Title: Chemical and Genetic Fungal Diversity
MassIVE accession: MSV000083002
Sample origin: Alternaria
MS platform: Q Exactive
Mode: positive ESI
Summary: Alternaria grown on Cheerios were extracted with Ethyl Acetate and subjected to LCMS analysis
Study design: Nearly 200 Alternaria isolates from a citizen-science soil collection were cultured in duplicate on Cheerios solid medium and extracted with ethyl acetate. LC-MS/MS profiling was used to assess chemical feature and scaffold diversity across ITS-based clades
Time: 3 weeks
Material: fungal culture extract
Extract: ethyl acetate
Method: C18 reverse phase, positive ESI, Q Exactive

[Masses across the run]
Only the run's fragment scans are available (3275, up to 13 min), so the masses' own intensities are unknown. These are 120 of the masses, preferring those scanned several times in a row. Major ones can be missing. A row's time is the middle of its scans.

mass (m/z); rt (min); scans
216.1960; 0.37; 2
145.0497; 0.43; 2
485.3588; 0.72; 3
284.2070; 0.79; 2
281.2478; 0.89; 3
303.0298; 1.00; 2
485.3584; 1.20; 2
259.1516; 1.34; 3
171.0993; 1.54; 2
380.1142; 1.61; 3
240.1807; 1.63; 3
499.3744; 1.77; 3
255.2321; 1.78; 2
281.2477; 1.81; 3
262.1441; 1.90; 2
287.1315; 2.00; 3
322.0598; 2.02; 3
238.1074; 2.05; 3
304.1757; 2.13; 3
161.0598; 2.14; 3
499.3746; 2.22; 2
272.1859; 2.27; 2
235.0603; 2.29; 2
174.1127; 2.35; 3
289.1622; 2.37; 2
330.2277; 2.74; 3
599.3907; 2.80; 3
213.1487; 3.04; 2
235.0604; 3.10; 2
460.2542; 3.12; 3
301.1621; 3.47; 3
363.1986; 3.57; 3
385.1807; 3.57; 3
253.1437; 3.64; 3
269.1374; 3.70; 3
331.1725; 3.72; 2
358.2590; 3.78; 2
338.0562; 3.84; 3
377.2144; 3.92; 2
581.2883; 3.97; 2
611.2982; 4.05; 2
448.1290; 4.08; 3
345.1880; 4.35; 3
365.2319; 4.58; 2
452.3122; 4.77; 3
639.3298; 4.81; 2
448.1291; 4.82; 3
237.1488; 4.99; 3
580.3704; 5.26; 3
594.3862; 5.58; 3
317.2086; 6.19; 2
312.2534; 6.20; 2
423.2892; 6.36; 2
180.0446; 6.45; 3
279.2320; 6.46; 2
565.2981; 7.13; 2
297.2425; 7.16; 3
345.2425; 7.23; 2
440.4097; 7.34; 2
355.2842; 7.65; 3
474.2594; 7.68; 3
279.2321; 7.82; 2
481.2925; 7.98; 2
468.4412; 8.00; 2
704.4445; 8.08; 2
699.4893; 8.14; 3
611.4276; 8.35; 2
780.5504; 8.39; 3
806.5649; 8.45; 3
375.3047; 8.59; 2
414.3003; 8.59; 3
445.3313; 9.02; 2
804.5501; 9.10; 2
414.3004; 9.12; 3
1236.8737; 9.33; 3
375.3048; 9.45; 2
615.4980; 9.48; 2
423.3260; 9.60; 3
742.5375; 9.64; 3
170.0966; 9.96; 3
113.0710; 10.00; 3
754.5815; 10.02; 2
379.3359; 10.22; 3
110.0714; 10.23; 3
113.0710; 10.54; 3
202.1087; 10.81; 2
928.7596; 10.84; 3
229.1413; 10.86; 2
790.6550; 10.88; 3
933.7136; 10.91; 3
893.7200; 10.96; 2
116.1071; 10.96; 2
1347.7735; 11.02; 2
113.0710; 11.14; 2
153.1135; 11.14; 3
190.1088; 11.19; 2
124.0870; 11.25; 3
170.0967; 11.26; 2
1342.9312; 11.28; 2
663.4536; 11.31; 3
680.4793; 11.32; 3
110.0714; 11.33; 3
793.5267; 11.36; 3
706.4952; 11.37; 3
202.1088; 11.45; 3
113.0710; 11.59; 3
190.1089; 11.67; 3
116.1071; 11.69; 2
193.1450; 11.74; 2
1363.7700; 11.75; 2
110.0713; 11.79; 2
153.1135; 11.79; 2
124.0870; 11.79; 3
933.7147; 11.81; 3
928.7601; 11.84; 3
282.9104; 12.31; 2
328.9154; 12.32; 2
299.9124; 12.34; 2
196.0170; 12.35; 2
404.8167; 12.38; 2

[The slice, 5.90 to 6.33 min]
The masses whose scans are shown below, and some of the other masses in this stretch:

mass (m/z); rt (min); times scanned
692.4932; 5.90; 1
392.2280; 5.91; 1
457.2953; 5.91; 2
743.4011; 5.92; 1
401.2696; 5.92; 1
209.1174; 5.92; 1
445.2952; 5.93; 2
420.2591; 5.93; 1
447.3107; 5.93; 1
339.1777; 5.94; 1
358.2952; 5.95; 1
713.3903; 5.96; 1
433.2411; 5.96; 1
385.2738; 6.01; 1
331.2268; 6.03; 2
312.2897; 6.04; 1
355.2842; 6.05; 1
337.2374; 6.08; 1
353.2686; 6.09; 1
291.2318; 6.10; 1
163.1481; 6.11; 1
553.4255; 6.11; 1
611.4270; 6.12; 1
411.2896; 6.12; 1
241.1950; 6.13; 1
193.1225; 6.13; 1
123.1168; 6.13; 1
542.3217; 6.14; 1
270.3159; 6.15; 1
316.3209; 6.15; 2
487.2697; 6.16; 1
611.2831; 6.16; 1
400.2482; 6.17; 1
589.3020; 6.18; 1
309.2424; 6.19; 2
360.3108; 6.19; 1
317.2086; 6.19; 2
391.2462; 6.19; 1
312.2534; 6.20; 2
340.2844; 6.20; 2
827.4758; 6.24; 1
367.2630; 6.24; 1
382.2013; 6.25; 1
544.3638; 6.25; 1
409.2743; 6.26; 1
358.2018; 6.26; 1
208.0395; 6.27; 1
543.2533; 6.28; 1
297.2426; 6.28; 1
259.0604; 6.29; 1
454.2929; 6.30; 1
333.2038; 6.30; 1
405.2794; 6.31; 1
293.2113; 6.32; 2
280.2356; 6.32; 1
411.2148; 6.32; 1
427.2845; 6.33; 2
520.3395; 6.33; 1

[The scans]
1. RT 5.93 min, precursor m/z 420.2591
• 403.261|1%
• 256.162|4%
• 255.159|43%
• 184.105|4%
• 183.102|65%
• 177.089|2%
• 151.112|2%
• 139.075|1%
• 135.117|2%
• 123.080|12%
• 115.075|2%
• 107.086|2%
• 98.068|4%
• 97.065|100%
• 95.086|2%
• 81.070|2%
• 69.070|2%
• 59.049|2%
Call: C20H38NO8+; most likely C20H34O8 as [M+NH4]+. No structure assigned. (p = 0.94).
Assigned peaks:
  97.065: C6H9O+
  123.080: C8H11O+
  183.102: C10H15O3+
  255.159: C14H23O4+

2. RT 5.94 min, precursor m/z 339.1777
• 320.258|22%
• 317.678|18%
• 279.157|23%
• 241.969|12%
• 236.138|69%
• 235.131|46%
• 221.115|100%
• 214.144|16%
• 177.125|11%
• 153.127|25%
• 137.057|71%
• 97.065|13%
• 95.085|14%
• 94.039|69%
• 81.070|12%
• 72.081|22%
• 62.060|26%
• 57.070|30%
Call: Best ion formula, uncertain: C16H28NaO6+. (p = 0.59).
Assigned peaks:
  57.070: C4H9+
  81.070: C6H9+
  95.085: C7H11+
  97.065: C6H9O+
  137.057: C6H10NaO2+
  153.127: C10H17O+
  177.125: C10H18NaO+
  221.115: C11H18NaO3+
  235.131: C12H20NaO3+
  279.157: C14H24NaO4+

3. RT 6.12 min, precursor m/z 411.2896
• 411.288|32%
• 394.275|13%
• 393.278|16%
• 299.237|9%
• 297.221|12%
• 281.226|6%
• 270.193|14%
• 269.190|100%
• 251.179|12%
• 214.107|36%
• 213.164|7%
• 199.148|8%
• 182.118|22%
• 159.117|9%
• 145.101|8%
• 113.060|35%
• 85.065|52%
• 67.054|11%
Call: Composition C27H39O3+; not identified further. (p = 1.00).
Assigned peaks:
  67.054: C5H7+
  85.065: C5H9O+
  113.060: C6H9O2+
  145.101: C11H13+
  159.117: C12H15+
  199.148: C15H19+
  213.164: C16H21+
  251.179: C19H23+
  269.190: C19H25O+
  281.226: C21H29+
  297.221: C21H29O+
  299.237: C21H31O+
  393.278: C27H37O2+
  411.288: C27H39O3+ precursor

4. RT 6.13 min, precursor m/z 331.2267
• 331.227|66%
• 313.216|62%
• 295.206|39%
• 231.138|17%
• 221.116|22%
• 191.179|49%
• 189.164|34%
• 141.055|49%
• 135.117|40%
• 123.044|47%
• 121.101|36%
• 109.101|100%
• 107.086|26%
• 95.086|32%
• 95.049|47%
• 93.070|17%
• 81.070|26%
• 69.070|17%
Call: C21H31O3+; most likely C21H30O3 as [M+H]+. No structure assigned. (p = 0.89). Class: Prenol lipids.
Assigned peaks:
  69.070: C5H9+
  81.070: C6H9+
  93.070: C7H9+
  95.049: C6H7O+
  95.086: C7H11+
  107.086: C8H11+
  109.101: C8H13+
  121.101: C9H13+
  123.044: C7H7O2+
  135.117: C10H15+
  141.055: C7H9O3+
  189.164: C14H21+
  191.179: C14H23+
  221.116: C13H17O3+
  231.138: C15H19O2+
  295.206: C21H27O+
  313.216: C21H29O2+
  331.227: C21H31O3+ precursor

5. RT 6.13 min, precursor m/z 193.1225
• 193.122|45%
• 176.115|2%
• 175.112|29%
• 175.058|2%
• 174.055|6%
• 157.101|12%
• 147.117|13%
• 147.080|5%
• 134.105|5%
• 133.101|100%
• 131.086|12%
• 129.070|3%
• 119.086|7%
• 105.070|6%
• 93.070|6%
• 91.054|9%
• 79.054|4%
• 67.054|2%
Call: Composition C12H17O2+; not identified further. (p = 1.00).
Assigned peaks:
  91.054: C7H7+
  93.070: C7H9+
  105.070: C8H9+
  119.086: C9H11+
  131.086: C10H11+
  133.101: C10H13+
  147.080: C10H11O+
  147.117: C11H15+
  157.101: C12H13+
  175.112: C12H15O+
  193.122: C12H17O2+ precursor

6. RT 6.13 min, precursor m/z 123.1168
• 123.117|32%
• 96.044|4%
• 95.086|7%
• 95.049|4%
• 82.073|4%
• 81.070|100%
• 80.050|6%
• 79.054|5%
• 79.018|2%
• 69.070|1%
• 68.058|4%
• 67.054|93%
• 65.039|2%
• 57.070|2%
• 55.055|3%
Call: Composition C9H15+; not identified further. (p = 1.00).
Assigned peaks:
  67.054: C5H7+
  79.054: C6H7+
  81.070: C6H9+
  95.086: C7H11+
  123.117: C9H15+ precursor

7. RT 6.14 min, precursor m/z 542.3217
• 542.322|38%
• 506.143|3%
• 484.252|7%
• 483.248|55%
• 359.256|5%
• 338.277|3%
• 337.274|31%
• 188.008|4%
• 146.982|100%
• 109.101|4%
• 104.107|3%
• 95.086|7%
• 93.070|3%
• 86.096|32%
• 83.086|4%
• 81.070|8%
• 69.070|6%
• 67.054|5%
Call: C26H50NNaO7P+; most likely C26H50NO7P as [M+Na]+. No structure assigned. (p = 0.97).
Assigned peaks:
  67.054: C5H7+
  69.070: C5H9+
  81.070: C6H9+
  83.086: C6H11+
  86.096: C5H12N+
  95.086: C7H11+
  146.982: C2H5NaO4P+
  337.274: C21H37O3+
  359.256: C21H36NaO3+
  483.248: C23H41NaO7P+
  542.322: C26H50NNaO7P+ precursor

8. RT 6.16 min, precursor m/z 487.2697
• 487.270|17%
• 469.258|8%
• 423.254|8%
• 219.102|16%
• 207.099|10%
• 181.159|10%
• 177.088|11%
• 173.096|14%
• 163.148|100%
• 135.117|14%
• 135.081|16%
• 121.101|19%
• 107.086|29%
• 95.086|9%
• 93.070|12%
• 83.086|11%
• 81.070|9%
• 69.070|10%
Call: Best ion formula, uncertain: C28H39O7+. (p = 0.78).
Assigned peaks:
  69.070: C5H9+
  81.070: C6H9+
  83.086: C6H11+
  93.070: C7H9+
  95.086: C7H11+
  107.086: C8H11+
  121.101: C9H13+
  135.081: C9H11O+
  135.117: C10H15+
  163.148: C12H19+
  173.096: C12H13O+
  181.159: C12H21O+
  219.102: C13H15O3+
  423.254: C27H35O4+
  469.258: C28H37O6+
  487.270: C28H39O7+ precursor

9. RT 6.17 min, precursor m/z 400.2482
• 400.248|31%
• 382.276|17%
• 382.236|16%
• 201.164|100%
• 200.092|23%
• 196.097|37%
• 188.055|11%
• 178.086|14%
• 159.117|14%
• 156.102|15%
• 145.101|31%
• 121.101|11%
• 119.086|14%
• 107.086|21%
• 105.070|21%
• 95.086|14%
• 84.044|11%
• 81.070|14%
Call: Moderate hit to Altersetin, CC=CC=CC1C=CC2CC(C)CCC2C1(C)C(O)=C1C(=O)C(C(C)O)N=C1O; C24H33NO4 as [M+H]+. The formula is firmer than the structure. The spectrum does not separate it from CC=CC=CC1C=CC2CC(C)CCC2C1(C)C(=O)c1c(O)[nH]c(C(C)O)c1O.
Assigned peaks:
  81.070: C6H9+
  84.044: C4H6NO+
  95.086: C7H11+
  105.070: C8H9+
  107.086: C8H11+
  119.086: C9H11+
  121.101: C9H13+
  145.101: C11H13+
  159.117: C12H15+
  178.086: C10H12NO2+
  196.097: C10H14NO3+
  201.164: C15H21+
  400.248: C24H34NO4+ precursor

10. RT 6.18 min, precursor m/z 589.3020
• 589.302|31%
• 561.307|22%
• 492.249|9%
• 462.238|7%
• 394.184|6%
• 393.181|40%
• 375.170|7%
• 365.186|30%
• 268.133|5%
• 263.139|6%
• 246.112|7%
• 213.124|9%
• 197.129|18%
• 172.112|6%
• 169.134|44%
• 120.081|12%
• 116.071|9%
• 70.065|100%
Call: C33H41N4O6+; most likely C33H40N4O6 as [M+H]+. No structure assigned. (p = 1.00).
Assigned peaks:
  70.065: C4H8N+
  116.071: C5H10NO2+
  120.081: C8H10N+
  169.134: C9H17N2O+
  172.112: C12H14N+
  197.129: C10H17N2O2+
  213.124: C10H17N2O3+
  246.112: C14H16NO3+
  263.139: C14H19N2O3+
  268.133: C17H18NO2+
  365.186: C22H25N2O3+
  375.170: C23H23N2O3+
  393.181: C23H25N2O4+
  462.238: C27H32N3O4+
  492.249: C28H34N3O5+
  561.307: C32H41N4O5+
  589.302: C33H41N4O6+ precursor
Possible structures for C33H40N4O6 [M+H]+ (probability):
  0.21 CC(C)C1NC(=O)C2CCCN2C(=O)C(Cc2ccccc2)NC(=O)C(Cc2ccccc2)OC(=O)C2CCCN2C1=O (in silico)
  0.79 none of these

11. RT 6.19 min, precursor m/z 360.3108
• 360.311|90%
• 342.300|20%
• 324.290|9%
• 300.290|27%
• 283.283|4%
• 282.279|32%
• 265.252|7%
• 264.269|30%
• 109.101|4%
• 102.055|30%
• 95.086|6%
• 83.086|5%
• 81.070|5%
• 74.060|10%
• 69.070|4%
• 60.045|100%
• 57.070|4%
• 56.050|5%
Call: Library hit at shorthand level: Cer 20:0;O3 | C20H41NO4 | [M+H]+.
Assigned peaks:
  56.050: C3H6N+
  57.070: C4H9+
  60.045: C2H6NO+
  69.070: C5H9+
  74.060: C3H8NO+
  81.070: C6H9+
  83.086: C6H11+
  95.086: C7H11+
  102.055: C4H8NO2+
  109.101: C8H13+
  264.269: C18H34N+
  265.252: C18H33O+
  282.279: C18H36NO+
  300.290: C18H38NO2+
  324.290: C20H38NO2+
  342.300: C20H40NO3+
  360.311: C20H42NO4+ precursor

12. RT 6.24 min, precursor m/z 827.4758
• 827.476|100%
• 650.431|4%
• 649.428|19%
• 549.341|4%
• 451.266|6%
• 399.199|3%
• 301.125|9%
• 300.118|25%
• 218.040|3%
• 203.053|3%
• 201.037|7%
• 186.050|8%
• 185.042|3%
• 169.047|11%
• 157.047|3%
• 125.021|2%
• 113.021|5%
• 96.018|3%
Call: C41H72NaO15+; most likely C41H72O15 as [M+Na]+. No structure assigned. (p = 0.84). Class: Prenol lipids.
Assigned peaks:
  113.021: C3H6NaO3+
  125.021: C4H6NaO3+
  157.047: C5H10NaO4+
  169.047: C6H10NaO4+
  185.042: C6H10NaO5+
  201.037: C6H10NaO6+
  203.053: C6H12NaO6+
  301.125: C12H22NaO7+
  399.199: C18H32NaO8+
  451.266: C23H40NaO7+
  649.428: C35H62NaO9+
  827.476: C41H72NaO15+ precursor
Possible structures for C41H72O15 [M+Na]+ (probability):
  0.04 CCC(C)CC(C)C=C(C)C(OC1OC(CO)C(O)C(O)C1O)C(C)C=C(C)C(O)C(C)C=C(C)C(O)C(C)C=C(C)C(=O)OC(C(O)CO)C(O)C(O)CO
  0.04 CCC(C)CC(C)C=C(C)C(OC1OC(CO)C(O)C(O)C1O)C(C)C=C(C)C(O)C(C)C=C(C)C(O)C(C)C=C(C)C(=O)OC(CO)C(O)C(O)C(O)CO
  0.04 CCC(C)CC(C)C=C(C)C(OC1OC(CO)C(O)C(O)C1O)C(C)C=C(C)C(O)C(C)C=C(C)C(O)C(C)C=C(C)C(=O)OCC(O)C(O)C(O)C(O)CO
  0.88 none of these

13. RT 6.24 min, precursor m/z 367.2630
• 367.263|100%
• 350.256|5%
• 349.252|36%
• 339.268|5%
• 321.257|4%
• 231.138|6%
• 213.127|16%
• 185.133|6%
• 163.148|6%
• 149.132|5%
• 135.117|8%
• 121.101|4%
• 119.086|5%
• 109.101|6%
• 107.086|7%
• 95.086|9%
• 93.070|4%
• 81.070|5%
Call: Composition C25H35O2+; not identified further. (p = 1.00).
Assigned peaks:
  81.070: C6H9+
  93.070: C7H9+
  95.086: C7H11+
  107.086: C8H11+
  109.101: C8H13+
  119.086: C9H11+
  121.101: C9H13+
  135.117: C10H15+
  149.132: C11H17+
  163.148: C12H19+
  185.133: C14H17+
  213.127: C15H17O+
  231.138: C15H19O2+
  321.257: C24H33+
  339.268: C24H35O+
  349.252: C25H33O+
  367.263: C25H35O2+ precursor

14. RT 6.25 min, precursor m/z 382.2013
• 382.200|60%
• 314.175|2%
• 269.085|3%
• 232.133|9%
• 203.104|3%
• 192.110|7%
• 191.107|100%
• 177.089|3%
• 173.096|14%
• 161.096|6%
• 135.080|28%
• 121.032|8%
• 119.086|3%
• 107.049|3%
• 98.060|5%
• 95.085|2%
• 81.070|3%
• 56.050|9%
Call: Composition C23H28NO4+; not identified further. (p = 0.96).
Assigned peaks:
  56.050: C3H6N+
  98.060: C5H8NO+
  135.080: C9H11O+
  161.096: C11H13O+
  173.096: C12H13O+
  191.107: C12H15O2+
  232.133: C14H18NO2+
  382.200: C23H28NO4+ precursor

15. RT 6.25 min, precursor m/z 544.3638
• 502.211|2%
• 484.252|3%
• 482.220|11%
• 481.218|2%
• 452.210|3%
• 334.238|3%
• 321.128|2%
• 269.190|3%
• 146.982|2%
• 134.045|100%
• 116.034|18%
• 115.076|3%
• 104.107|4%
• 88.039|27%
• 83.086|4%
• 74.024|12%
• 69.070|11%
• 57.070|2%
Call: Best ion formula, uncertain: C32H50NO6+. A better scan would help confirm this. (p = 0.72).
Assigned peaks:
  69.070: C5H9+
  74.024: C2H4NO2+
  88.039: C3H6NO2+
  104.107: C5H14NO+
  116.034: C4H6NO3+
  134.045: C4H8NO4+

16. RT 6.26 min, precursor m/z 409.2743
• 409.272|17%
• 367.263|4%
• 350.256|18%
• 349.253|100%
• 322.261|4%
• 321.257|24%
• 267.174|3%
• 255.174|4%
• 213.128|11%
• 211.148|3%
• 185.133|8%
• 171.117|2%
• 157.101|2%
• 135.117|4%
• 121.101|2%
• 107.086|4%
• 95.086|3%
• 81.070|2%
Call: Composition C27H37O3+; not identified further. (p = 0.96).
Assigned peaks:
  185.133: C14H17+
  213.128: C15H17O+
  321.257: C24H33+
  349.253: C25H33O+
  409.272: C27H37O3+ precursor

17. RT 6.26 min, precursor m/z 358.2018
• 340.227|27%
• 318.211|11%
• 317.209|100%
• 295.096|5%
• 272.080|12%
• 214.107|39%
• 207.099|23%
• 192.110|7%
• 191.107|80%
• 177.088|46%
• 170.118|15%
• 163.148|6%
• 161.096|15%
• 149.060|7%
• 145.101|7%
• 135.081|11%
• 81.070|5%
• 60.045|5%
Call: Composition C21H28NO4+; not identified further. Much of the strong signal is not assigned to this ion.

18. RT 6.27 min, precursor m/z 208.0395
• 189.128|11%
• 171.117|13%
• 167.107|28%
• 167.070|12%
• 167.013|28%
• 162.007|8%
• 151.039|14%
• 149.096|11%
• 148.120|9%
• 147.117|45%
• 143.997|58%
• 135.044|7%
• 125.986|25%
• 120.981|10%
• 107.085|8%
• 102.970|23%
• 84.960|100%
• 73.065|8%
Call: Likely inorganic or metal-containing ion. A better scan would help confirm this. (p = 0.78)

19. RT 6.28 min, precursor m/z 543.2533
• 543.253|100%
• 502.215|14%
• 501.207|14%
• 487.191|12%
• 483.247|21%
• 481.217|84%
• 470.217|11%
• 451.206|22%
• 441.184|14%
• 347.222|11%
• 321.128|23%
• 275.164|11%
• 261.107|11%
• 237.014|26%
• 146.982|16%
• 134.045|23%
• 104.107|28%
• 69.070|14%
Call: Losses from the precursor: C3H6 to 501.207, C4H8 to 487.191. Small ions: 104.107 C5H14NO+, 69.070 C5H9+. Often a marker: 104.107 (choline); isomers are possible.

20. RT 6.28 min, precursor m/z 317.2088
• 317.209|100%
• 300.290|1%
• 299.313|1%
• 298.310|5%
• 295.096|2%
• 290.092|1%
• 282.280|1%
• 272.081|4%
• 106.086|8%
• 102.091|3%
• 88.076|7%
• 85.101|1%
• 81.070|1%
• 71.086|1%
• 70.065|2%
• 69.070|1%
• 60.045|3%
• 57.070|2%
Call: Small ions: 106.086 C4H12NO2+, 102.091 C5H12NO+, 88.076 C4H10NO+, 85.101 C6H13+, 81.070 C6H9+, 71.086 C5H11+, 70.065 C4H8N+, 69.070 C5H9+, 60.045 C2H6NO+, 57.070 C4H9+. Often a marker: 70.065 (proline immonium); isomers are possible.

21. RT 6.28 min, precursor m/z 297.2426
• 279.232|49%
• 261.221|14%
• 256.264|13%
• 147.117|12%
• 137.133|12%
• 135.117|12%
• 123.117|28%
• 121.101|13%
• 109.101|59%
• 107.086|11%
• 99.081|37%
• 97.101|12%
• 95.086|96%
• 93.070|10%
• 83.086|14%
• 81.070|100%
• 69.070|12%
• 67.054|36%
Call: Composition C18H33O3+; not identified further. (p = 1.00).
Assigned peaks:
  67.054: C5H7+
  69.070: C5H9+
  81.070: C6H9+
  83.086: C6H11+
  93.070: C7H9+
  95.086: C7H11+
  97.101: C7H13+
  99.081: C6H11O+
  107.086: C8H11+
  109.101: C8H13+
  121.101: C9H13+
  123.117: C9H15+
  135.117: C10H15+
  137.133: C10H17+
  147.117: C11H15+
  261.221: C18H29O+
  279.232: C18H31O2+

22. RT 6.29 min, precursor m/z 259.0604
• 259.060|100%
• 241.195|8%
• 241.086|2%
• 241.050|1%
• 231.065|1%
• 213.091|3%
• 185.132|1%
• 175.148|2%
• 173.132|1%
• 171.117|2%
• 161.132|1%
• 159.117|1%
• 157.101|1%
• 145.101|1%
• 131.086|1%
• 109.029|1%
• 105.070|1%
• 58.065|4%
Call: Composition C14H11O5+; not identified further. A better scan would help confirm this.

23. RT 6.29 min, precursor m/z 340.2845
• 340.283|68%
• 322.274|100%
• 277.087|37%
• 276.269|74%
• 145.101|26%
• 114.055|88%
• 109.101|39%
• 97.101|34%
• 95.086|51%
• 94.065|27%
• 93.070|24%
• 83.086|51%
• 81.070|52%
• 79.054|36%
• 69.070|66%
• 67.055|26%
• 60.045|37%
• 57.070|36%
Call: C20H38NO3+; most likely C20H37NO3 as [M+H]+. No structure assigned. (p = 0.96).
Assigned peaks:
  57.070: C4H9+
  60.045: C2H6NO+
  67.055: C5H7+
  69.070: C5H9+
  79.054: C6H7+
  81.070: C6H9+
  83.086: C6H11+
  93.070: C7H9+
  94.065: C6H8N+
  95.086: C7H11+
  97.101: C7H13+
  109.101: C8H13+
  114.055: C5H8NO2+
  145.101: C11H13+
  276.269: C19H34N+
  322.274: C20H36NO2+
  340.283: C20H38NO3+ precursor

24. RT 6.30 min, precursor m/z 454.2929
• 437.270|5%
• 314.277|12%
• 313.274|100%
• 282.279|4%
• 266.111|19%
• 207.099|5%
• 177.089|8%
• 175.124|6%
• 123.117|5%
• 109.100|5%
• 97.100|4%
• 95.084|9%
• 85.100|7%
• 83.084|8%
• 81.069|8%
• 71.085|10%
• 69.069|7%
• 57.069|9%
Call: LPE 16:0, C21H44NO7P, [M+H]+; lysophosphatidylethanolamine by its class-specific fragments. Branching and the place of the chain on the backbone are not determined.
Assigned peaks:
  57.069: C4H9+
  123.117: C9H15+
  282.279: C18H36NO+
  313.274: C19H37O3+

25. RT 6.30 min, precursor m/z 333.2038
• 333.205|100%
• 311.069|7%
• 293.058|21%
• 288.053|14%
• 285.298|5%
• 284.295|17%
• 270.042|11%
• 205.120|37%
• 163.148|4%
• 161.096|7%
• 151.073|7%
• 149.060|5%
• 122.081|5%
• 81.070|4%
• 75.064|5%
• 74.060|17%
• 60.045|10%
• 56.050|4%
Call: Best ion formula, uncertain: C18H30NaO4+. A better scan would help confirm this.

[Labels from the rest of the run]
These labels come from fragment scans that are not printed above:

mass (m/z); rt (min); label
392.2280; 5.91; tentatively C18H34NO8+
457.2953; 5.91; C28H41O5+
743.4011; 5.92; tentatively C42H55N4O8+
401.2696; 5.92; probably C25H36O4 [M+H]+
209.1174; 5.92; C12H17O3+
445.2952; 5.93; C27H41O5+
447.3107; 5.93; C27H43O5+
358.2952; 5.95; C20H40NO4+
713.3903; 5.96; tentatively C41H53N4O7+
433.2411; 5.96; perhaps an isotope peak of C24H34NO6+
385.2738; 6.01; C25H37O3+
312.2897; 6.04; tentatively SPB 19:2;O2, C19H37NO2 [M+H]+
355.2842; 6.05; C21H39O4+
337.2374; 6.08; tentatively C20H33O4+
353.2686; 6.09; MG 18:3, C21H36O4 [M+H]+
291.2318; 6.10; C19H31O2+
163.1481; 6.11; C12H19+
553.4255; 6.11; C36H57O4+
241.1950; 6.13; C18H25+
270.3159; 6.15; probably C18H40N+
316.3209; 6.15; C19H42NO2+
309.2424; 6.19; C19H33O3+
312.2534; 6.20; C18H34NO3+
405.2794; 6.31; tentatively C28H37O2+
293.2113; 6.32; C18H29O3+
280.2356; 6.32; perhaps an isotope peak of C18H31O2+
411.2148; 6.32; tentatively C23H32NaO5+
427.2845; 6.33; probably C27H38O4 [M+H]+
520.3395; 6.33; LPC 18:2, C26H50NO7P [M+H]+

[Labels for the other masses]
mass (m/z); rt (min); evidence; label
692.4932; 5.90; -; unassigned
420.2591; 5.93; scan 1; probably C20H34O8 [M+NH4]+
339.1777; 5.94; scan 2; tentatively C16H28NaO6+
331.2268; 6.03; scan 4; probably C21H30O3 [M+H]+
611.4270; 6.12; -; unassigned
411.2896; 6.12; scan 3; C27H39O3+
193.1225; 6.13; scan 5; C12H17O2+
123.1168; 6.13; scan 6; C9H15+
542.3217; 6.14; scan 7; probably C26H50NO7P [M+Na]+
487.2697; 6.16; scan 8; tentatively C28H39O7+
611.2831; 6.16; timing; probably [M+Na]+ of the molecule that gives 589.3020 (C33H40N4O6)
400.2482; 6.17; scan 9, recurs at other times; tentatively Altersetin or an isomer, C24H33NO4 [M+H]+ (perhaps background, or a peak's tail)
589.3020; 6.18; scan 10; probably C33H40N4O6 [M+H]+
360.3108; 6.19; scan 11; putatively Cer 20:0;O3, C20H41NO4 [M+H]+
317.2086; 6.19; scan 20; unassigned
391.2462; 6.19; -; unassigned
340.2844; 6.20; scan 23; probably C20H37NO3 [M+H]+
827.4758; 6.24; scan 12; probably C41H72O15 [M+Na]+
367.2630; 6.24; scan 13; C25H35O2+
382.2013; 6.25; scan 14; C23H28NO4+
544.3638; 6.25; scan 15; tentatively C32H50NO6+
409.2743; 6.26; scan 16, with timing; probably [M+H-H2O]+ of the molecule that gives 427.2845 (C27H38O4)
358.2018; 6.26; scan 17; probably C21H28NO4+ (the spectrum may be mixed)
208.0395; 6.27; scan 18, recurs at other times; probably an inorganic or metal-containing ion (perhaps background, or a peak's tail)
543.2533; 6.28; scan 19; unassigned
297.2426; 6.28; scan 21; C18H33O3+
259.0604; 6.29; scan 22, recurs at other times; probably C14H11O5+ (perhaps background, or a peak's tail)
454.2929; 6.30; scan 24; LPE 16:0, C21H44NO7P [M+H]+
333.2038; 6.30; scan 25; tentatively C18H30NaO4+

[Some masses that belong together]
- At 6.18 min, 2 masses probably come from one molecule, C33H40N4O6: 589.3020 [M+H]+ and 611.2831 [M+Na]+.
- At 6.33 min, 2 masses probably come from one molecule, C27H38O4: 427.2845 [M+H]+ and 409.2743 [M+H-H2O]+.